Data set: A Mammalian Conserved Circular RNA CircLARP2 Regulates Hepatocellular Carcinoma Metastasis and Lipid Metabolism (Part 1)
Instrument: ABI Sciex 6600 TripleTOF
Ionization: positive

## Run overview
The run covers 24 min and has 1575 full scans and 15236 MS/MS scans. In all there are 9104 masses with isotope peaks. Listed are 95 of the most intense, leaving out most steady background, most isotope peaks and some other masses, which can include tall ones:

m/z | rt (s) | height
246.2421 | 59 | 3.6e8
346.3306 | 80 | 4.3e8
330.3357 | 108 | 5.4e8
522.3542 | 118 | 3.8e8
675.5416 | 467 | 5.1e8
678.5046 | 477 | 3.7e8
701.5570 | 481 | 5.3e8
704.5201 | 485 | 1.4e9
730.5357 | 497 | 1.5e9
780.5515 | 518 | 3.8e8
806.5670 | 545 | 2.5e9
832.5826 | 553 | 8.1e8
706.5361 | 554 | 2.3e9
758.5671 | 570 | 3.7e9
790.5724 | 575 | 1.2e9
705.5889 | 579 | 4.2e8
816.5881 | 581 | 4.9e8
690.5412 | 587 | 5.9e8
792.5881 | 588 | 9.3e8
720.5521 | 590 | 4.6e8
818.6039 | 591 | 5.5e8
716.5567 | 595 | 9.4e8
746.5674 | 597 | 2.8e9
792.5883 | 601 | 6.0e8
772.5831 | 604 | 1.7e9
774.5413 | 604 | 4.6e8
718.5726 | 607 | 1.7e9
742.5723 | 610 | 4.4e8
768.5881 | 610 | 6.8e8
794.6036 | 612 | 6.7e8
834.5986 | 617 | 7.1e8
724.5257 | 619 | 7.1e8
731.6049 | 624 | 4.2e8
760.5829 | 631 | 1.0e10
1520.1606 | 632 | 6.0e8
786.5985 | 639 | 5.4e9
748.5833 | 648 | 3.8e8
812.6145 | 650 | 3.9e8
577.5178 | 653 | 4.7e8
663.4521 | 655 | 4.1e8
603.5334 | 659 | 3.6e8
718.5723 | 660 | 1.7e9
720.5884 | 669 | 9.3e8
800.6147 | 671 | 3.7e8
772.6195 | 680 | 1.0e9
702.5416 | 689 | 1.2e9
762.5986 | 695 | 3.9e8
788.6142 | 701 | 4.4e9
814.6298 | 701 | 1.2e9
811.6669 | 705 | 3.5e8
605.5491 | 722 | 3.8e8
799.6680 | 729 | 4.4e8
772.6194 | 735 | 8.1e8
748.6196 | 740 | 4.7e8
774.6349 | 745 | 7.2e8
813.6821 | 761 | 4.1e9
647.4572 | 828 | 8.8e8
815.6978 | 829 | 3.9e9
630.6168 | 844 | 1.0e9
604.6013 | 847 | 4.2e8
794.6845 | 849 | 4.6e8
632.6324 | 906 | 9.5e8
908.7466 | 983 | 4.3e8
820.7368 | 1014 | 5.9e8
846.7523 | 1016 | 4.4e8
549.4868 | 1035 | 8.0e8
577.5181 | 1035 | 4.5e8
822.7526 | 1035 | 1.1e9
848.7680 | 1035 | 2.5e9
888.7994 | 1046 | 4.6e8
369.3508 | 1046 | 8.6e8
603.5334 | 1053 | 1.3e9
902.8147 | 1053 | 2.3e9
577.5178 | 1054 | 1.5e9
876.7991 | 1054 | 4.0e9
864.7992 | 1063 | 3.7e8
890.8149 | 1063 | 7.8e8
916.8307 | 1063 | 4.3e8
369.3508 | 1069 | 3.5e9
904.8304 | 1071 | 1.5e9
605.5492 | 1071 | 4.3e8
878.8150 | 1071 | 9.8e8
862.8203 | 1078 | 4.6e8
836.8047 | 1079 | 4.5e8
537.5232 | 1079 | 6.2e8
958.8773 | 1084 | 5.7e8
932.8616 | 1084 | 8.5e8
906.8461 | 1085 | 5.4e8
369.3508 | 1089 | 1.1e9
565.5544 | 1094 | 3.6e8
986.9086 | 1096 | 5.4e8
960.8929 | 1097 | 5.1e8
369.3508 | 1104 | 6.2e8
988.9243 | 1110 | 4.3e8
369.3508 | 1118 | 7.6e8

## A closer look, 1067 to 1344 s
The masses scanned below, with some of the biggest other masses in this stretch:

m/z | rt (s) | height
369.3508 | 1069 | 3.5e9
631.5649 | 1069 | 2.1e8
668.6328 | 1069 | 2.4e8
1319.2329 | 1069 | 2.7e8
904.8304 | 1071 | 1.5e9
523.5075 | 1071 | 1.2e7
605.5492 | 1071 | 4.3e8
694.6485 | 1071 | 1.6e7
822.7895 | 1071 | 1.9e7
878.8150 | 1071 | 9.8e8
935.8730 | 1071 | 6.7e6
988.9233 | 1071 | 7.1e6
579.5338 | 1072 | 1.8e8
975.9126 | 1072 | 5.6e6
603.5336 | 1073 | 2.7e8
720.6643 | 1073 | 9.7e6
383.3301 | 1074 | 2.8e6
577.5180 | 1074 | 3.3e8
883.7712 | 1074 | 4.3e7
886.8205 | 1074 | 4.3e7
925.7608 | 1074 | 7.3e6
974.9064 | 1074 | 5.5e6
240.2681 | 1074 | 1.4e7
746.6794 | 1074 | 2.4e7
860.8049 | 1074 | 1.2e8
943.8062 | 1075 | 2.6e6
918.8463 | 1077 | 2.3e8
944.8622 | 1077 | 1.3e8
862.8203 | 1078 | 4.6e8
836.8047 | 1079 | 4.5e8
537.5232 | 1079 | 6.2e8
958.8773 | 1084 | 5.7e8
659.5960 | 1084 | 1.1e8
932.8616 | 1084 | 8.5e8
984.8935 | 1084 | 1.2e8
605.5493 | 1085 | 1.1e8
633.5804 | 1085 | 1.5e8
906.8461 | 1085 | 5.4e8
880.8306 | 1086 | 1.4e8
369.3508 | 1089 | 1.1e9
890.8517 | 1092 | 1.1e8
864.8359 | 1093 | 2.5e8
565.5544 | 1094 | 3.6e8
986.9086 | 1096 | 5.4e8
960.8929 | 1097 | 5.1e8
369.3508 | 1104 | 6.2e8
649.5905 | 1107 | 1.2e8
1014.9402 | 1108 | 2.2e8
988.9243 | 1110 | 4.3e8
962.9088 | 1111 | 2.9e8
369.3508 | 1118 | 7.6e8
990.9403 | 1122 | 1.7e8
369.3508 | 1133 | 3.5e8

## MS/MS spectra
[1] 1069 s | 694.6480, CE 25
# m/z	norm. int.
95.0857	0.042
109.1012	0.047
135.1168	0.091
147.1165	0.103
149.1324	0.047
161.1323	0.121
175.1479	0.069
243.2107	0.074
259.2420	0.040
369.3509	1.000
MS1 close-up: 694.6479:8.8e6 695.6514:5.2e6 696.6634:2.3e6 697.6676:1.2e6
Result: Fragments are those of a cholesteryl ester. Mass fits CE 20:2, C47H80O2, as [M+NH4]+.
Assigned peaks: 95.0857 = C7H11+; 109.1012 = C8H13+; 135.1168 = C10H15+; 147.1165 = C11H15+; 149.1324 = C11H17+; 161.1323 = C12H17+; 175.1479 = C13H19+; 243.2107 = C18H27+; 259.2420 = C19H31+; 369.3509 = C27H45+

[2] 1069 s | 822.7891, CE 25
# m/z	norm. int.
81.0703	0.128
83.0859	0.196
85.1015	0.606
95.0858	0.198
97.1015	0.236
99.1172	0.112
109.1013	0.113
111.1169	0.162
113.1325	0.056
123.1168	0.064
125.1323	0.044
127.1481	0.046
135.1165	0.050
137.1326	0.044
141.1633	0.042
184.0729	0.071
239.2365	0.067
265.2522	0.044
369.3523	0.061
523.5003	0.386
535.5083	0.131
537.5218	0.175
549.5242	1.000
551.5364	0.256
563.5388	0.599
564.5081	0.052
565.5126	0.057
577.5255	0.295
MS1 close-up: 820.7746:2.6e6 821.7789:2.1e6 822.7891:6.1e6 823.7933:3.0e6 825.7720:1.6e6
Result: Best ion formula, uncertain: C52H104NO5+.
Assigned peaks: 81.0703 = C6H9+; 83.0859 = C6H11+; 85.1015 = C6H13+; 95.0858 = C7H11+; 97.1015 = C7H13+; 99.1172 = C7H15+; 109.1013 = C8H13+; 111.1169 = C8H15+; 113.1325 = C8H17+; 123.1168 = C9H15+; 125.1323 = C9H17+; 127.1481 = C9H19+; 135.1165 = C10H15+; 137.1326 = C10H17+; 141.1633 = C10H21+; 239.2365 = C16H31O+; 265.2522 = C18H33O+; 369.3523 = C27H45+; 535.5083 = C35H67O3+; 549.5242 = C36H69O3+; 563.5388 = C37H71O3+

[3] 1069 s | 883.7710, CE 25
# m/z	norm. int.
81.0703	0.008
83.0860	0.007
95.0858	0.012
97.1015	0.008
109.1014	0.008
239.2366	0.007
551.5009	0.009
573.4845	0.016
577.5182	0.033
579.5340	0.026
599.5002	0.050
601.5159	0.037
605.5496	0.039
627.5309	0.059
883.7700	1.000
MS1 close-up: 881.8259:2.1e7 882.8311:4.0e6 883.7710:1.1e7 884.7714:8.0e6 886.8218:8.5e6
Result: Likely formula C55H104O6 ([M+Na]+, ion C55H104NaO6+). Confidence 0.94. Class: Glycerolipids.
Assigned peaks: 81.0703 = C6H9+; 83.0860 = C6H11+; 95.0858 = C7H11+; 97.1015 = C7H13+; 109.1014 = C8H13+; 239.2366 = C16H31O+; 551.5009 = C33H68NaO4+; 573.4845 = C35H66NaO4+; 599.5002 = C37H68NaO4+; 601.5159 = C37H70NaO4+; 627.5309 = C39H72NaO4+; 883.7700 = C55H104NaO6+ (precursor)

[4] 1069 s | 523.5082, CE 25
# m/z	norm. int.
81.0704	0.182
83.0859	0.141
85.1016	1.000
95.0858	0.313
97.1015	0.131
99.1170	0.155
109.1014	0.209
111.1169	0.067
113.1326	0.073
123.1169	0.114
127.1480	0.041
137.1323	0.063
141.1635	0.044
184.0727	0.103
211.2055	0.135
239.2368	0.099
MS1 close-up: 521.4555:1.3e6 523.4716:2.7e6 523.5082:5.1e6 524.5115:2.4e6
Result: Best ion formula, uncertain: C34H67O3+. Confidence 0.77.
Assigned peaks: 81.0704 = C6H9+; 83.0859 = C6H11+; 85.1016 = C6H13+; 95.0858 = C7H11+; 97.1015 = C7H13+; 99.1170 = C7H15+; 109.1014 = C8H13+; 111.1169 = C8H15+; 113.1326 = C8H17+; 123.1169 = C9H15+; 127.1480 = C9H19+; 137.1323 = C10H17+; 141.1635 = C10H21+; 211.2055 = C14H27O+; 239.2368 = C16H31O+

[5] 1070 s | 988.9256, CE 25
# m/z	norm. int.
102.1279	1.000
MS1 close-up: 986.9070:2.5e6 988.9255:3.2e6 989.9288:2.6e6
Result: Best ion formula, uncertain: C63H122NO6+. Confidence 0.88. Class: Glycerolipids.

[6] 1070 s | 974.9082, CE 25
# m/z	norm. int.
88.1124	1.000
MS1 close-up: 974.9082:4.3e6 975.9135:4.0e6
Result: Ion formula C62H120NO6+; adduct and structure open. Confidence 0.92. Class: Glycerolipids.

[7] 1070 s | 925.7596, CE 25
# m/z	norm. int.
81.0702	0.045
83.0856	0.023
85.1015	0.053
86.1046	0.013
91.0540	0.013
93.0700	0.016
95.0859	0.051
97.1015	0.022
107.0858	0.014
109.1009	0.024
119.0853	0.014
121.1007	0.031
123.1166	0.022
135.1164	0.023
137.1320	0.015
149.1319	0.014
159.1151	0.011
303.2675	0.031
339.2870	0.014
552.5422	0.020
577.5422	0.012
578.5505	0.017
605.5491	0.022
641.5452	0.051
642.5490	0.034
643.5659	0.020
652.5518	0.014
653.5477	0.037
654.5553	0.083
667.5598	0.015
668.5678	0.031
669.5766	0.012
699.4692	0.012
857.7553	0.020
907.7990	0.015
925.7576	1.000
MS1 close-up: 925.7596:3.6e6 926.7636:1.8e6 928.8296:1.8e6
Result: Ion formula C57H106KO6+; adduct and structure open. Confidence 0.97. Class: Glycerolipids. Another ion of the same compound would help confirm this.
Assigned peaks: 81.0702 = C6H9+; 83.0856 = C6H11+; 85.1015 = C6H13+; 91.0540 = C7H7+; 93.0700 = C7H9+; 95.0859 = C7H11+; 97.1015 = C7H13+; 107.0858 = C8H11+; 109.1009 = C8H13+; 119.0853 = C9H11+; 121.1007 = C9H13+; 123.1166 = C9H15+; 135.1164 = C10H15+; 137.1320 = C10H17+; 149.1319 = C11H17+; 605.5491 = C39H73O4+; 643.5659 = C42H75O4+; 653.5477 = C38H78KO5+; 925.7576 = C57H106KO6+ (precursor)

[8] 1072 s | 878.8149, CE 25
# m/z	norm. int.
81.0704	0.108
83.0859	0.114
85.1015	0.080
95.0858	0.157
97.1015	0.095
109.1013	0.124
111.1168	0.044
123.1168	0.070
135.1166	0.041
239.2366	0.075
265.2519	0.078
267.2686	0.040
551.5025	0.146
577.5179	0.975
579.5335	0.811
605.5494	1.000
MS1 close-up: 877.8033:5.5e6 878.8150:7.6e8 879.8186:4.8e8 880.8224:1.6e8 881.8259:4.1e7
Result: Level 3: TG 52:1 | C55H104O6 | [M+NH4]+. Sum composition; the individual chains are not resolved.
Assigned peaks: 81.0704 = C6H9+; 83.0859 = C6H11+; 85.1015 = C6H13+; 95.0858 = C7H11+; 97.1015 = C7H13+; 109.1013 = C8H13+; 111.1168 = C8H15+; 123.1168 = C9H15+; 135.1166 = C10H15+; 239.2366 = C16H31O+; 265.2519 = C18H33O+; 267.2686 = C18H35O+; 551.5025 = C35H67O4+; 577.5179 = C37H69O4+; 579.5335 = C37H71O4+; 605.5494 = C39H73O4+

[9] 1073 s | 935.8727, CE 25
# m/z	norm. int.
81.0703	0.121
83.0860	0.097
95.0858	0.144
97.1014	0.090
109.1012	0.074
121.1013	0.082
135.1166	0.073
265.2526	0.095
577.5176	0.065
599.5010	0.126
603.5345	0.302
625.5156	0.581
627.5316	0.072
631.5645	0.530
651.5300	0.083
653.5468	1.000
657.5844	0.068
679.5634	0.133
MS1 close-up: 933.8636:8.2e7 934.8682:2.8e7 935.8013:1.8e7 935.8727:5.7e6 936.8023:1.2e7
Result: Ion formula C58H115N2O6+; adduct and structure open. Another ion of the same compound would help confirm this. Confidence 0.96.
Assigned peaks: 81.0703 = C6H9+; 83.0860 = C6H11+; 95.0858 = C7H11+; 97.1014 = C7H13+; 109.1012 = C8H13+; 121.1013 = C9H13+; 135.1166 = C10H15+; 265.2526 = C18H33O+; 599.5010 = C34H67N2O6+; 625.5156 = C36H69N2O6+; 627.5316 = C36H71N2O6+; 631.5645 = C36H75N2O6+; 653.5468 = C38H73N2O6+

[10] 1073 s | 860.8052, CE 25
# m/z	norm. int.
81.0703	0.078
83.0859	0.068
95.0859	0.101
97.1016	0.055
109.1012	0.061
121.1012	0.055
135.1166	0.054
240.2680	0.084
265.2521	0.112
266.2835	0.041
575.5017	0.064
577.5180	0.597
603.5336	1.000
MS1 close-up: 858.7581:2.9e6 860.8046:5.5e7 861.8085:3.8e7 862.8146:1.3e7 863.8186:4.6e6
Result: Likely formula C55H102O5 ([M+NH4]+, ion C55H106NO5+). Confidence 0.98. Class: Glycerolipids.
Assigned peaks: 81.0703 = C6H9+; 83.0859 = C6H11+; 95.0859 = C7H11+; 97.1016 = C7H13+; 109.1012 = C8H13+; 121.1012 = C9H13+; 135.1166 = C10H15+; 240.2680 = C16H34N+; 265.2521 = C18H33O+; 577.5180 = C37H69O4+; 603.5336 = C39H71O4+

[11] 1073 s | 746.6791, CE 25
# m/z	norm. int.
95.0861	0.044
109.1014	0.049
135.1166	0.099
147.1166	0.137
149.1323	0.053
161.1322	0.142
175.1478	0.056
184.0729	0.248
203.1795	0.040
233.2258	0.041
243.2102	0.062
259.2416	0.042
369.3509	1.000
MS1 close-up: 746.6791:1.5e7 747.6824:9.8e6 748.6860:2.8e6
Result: [M+NH4]+ of CE 24:4, C51H84O2 (rule-based lipid annotation).
Assigned peaks: 95.0861 = C7H11+; 109.1014 = C8H13+; 135.1166 = C10H15+; 147.1166 = C11H15+; 149.1323 = C11H17+; 161.1322 = C12H17+; 175.1478 = C13H19+; 203.1795 = C15H23+; 233.2258 = C17H29+; 243.2102 = C18H27+; 259.2416 = C19H31+; 369.3509 = C27H45+

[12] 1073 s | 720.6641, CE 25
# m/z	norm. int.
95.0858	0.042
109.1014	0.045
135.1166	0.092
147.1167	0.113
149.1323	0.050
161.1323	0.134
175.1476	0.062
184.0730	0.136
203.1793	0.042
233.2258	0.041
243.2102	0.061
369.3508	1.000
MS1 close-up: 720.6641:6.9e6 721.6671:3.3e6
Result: cholesteryl ester; CE 22:3; C49H82O2; [M+NH4]+.
Assigned peaks: 95.0858 = C7H11+; 109.1014 = C8H13+; 135.1166 = C10H15+; 147.1167 = C11H15+; 149.1323 = C11H17+; 161.1323 = C12H17+; 175.1476 = C13H19+; 203.1793 = C15H23+; 233.2258 = C17H29+; 243.2102 = C18H27+; 369.3508 = C27H45+

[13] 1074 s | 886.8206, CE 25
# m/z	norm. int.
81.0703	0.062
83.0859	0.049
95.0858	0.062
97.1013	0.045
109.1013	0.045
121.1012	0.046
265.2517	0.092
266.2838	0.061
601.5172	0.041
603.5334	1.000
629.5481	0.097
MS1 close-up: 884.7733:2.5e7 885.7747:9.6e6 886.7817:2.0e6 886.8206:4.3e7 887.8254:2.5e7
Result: Best ion formula, uncertain: C57H108NO5+.
Assigned peaks: 81.0703 = C6H9+; 83.0859 = C6H11+; 95.0858 = C7H11+; 97.1013 = C7H13+; 109.1013 = C8H13+; 121.1012 = C9H13+; 266.2838 = C18H36N+; 603.5334 = C39H71O4+

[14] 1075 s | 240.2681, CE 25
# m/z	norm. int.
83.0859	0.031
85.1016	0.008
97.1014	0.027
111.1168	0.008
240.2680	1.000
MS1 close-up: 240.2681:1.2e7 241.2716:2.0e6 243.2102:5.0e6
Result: Ion formula C16H34N+; adduct and structure open. Confidence 1.00.
Assigned peaks: 83.0859 = C6H11+; 85.1016 = C6H13+; 97.1014 = C7H13+; 111.1168 = C8H15+; 240.2680 = C16H34N+ (precursor)

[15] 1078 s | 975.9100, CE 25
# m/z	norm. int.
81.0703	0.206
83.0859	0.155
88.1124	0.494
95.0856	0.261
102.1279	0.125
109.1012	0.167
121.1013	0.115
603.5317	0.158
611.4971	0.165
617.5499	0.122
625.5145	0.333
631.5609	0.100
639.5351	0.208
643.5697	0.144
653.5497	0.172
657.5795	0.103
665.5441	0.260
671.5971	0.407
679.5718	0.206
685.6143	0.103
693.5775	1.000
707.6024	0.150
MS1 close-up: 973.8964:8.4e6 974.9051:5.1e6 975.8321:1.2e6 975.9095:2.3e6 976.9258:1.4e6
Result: Best ion formula, uncertain: C62H120NO6+. The selected precursor is its M+1 isotope peak.

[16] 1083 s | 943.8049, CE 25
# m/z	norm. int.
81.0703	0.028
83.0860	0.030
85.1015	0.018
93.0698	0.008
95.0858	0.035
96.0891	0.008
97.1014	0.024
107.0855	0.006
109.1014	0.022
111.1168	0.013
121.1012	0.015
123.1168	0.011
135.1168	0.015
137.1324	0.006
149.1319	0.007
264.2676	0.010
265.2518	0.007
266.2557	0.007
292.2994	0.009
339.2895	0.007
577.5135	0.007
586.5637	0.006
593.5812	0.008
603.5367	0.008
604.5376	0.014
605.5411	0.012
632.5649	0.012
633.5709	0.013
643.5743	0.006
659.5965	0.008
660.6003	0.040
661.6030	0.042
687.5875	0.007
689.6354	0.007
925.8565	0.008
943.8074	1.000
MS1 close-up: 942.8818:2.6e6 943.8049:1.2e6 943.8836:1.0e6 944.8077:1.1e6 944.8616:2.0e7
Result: Best ion formula, uncertain: C61H108NaO5+. Another ion of the same compound would help confirm this. Confidence 0.75.
Assigned peaks: 81.0703 = C6H9+; 83.0860 = C6H11+; 85.1015 = C6H13+; 93.0698 = C7H9+; 95.0858 = C7H11+; 97.1014 = C7H13+; 107.0855 = C8H11+; 109.1014 = C8H13+; 111.1168 = C8H15+; 121.1012 = C9H13+; 123.1168 = C9H15+; 135.1168 = C10H15+; 137.1324 = C10H17+; 149.1319 = C11H17+; 339.2895 = C21H39O3+; 603.5367 = C39H71O4+; 943.8074 = C61H108NaO5+ (precursor)

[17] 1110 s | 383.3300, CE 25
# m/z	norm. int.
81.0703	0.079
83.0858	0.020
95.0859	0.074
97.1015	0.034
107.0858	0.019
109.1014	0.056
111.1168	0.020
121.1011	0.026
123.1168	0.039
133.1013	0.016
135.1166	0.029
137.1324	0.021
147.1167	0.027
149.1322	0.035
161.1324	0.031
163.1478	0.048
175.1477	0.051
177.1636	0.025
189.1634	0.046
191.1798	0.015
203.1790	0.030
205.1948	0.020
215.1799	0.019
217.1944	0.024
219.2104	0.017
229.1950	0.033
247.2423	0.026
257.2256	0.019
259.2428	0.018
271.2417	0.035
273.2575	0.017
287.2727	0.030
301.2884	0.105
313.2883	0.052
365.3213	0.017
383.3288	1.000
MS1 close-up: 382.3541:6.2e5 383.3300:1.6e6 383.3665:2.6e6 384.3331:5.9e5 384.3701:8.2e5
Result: Tentative formulas, best first: C27H43O+ 0.96. If C27H43O+: assigned product ions: 365.3213 C27H41+, 313.2883 C23H37+, 301.2884 C22H37+, 287.2727 C21H35+, 273.2575 C20H33+, 271.2417 C20H31+, 259.2428 C19H31+, 247.2423 C18H31+, 229.1950 C17H25+, 219.2104 C16H27+, 217.1944 C16H25+, 215.1799 C16H23+, 205.1948 C15H25+, 203.1790 C15H23+, 191.1798 C14H23+, 189.1634 C14H21+, 177.1636 C13H21+, 175.1477 C13H19+, 163.1478 C12H19+, 161.1324 C12H17+, 149.1322 C11H17+, 147.1167 C11H15+, 137.1324 C10H17+, 135.1166 C10H15+, 133.1013 C10H13+, 123.1168 C9H15+, 121.1011 C9H13+, 111.1168 C8H15+, 109.1014 C8H13+, 107.0858 C8H11+, 97.1015 C7H13+, 95.0859 C7H11+, 83.0858 C6H11+, 81.0703 C6H9+. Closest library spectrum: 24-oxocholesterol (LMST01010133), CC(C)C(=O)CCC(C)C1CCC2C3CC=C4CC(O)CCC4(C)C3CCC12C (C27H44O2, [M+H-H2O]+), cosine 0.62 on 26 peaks; too weak to name it. The spectrum may be mixed.

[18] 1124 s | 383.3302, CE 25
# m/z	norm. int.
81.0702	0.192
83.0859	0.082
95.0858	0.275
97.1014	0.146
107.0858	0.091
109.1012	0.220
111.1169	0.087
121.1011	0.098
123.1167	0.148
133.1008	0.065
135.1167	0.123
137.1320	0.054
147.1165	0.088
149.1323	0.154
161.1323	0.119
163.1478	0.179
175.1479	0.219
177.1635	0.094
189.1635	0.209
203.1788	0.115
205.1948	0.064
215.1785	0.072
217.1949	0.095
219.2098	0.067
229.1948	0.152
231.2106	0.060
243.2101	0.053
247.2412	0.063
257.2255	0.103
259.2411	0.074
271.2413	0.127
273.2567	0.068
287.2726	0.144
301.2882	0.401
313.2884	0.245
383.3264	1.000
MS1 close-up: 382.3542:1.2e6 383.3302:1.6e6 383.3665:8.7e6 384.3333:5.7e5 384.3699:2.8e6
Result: Small ions: 163.1478 C12H19+, 161.1323 C12H17+, 149.1323 C11H17+, 147.1165 C11H15+, 135.1167 C10H15+, 133.1008 C10H13+, 123.1167 C9H15+, 121.1011 C9H13+, 111.1169 C8H15+, 109.1012 C8H13+, 107.0858 C8H11+, 97.1014 C7H13+, 95.0858 C7H11+, 83.0859 C6H11+, 81.0702 C6H9+. Formula: undetermined. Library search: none. The spectrum may be mixed.

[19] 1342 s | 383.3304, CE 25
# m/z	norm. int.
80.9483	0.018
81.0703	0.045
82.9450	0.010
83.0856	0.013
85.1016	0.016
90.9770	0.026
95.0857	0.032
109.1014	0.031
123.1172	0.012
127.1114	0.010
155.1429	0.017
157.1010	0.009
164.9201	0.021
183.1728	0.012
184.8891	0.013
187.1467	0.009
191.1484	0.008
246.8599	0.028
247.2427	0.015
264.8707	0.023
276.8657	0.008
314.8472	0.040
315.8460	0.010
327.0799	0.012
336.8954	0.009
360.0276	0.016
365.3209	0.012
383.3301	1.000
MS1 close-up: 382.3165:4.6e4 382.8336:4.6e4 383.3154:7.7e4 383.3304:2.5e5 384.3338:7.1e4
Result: Best ion formula, uncertain: C27H43O+. The call may need more than this one scan.

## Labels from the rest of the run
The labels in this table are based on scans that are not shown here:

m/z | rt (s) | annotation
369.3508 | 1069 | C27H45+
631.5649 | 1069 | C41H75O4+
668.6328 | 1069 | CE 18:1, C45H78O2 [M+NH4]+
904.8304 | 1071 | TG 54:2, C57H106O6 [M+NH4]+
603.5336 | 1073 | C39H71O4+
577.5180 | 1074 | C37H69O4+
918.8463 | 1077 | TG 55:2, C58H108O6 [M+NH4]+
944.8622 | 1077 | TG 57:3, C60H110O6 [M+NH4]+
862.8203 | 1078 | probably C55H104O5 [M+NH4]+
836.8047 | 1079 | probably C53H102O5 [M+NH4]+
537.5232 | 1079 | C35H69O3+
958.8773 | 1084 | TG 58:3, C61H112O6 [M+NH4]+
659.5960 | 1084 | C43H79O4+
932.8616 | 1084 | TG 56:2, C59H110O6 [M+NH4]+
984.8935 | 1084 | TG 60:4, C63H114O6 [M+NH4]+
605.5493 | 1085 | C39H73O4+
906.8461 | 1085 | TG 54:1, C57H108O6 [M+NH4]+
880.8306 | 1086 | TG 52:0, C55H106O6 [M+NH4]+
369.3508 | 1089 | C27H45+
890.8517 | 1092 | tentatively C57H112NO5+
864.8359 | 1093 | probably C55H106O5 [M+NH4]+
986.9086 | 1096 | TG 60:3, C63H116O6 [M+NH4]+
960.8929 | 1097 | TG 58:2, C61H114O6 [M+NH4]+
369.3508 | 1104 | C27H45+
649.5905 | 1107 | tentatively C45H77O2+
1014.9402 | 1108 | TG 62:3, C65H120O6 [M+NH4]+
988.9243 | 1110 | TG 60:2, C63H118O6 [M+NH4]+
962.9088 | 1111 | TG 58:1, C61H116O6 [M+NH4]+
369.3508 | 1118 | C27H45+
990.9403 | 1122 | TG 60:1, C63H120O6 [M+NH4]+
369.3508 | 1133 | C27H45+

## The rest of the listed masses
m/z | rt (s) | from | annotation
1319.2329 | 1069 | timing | probably [2M+NH4]+ of the molecule that gives 668.6328 (CE 18:1)
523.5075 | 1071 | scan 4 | tentatively C34H67O3+
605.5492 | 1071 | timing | probably an in-source fragment of the molecule that gives 878.8150 (TG 52:1)
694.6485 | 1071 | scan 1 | CE 20:2, C47H80O2 [M+NH4]+
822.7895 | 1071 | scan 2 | tentatively C52H104NO5+
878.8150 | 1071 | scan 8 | TG 52:1, C55H104O6 [M+NH4]+
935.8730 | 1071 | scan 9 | probably C58H115N2O6+
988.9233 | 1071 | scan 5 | tentatively C63H122NO6+
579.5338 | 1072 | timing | probably an in-source fragment of the molecule that gives 878.8150 (TG 52:1)
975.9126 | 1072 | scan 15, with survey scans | probably an isotope peak of 974.9064
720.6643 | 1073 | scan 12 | CE 22:3, C49H82O2 [M+NH4]+
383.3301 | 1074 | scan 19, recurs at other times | tentatively C27H43O+ (perhaps background, or a peak's tail)
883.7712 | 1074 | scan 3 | probably C55H104O6 [M+Na]+
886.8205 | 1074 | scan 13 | tentatively C57H108NO5+
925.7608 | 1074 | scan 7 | probably C57H106KO6+
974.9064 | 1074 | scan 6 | C62H120NO6+
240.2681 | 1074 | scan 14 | C16H34N+
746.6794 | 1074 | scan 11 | CE 24:4, C51H84O2 [M+NH4]+
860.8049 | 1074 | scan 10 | probably C55H102O5 [M+NH4]+
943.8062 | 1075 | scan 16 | tentatively C61H108NaO5+
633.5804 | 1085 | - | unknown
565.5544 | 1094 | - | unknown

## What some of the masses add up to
- At 1069 s, 2 masses probably come from one molecule, CE 18:1 (C45H78O2): 668.6328 [M+NH4]+ and 1319.2329 [2M+NH4]+.
- At 1071 s, 3 masses probably come from one molecule, TG 52:1 (C55H104O6): 878.8150 [M+NH4]+, 579.5338 fragment and 605.5492 fragment.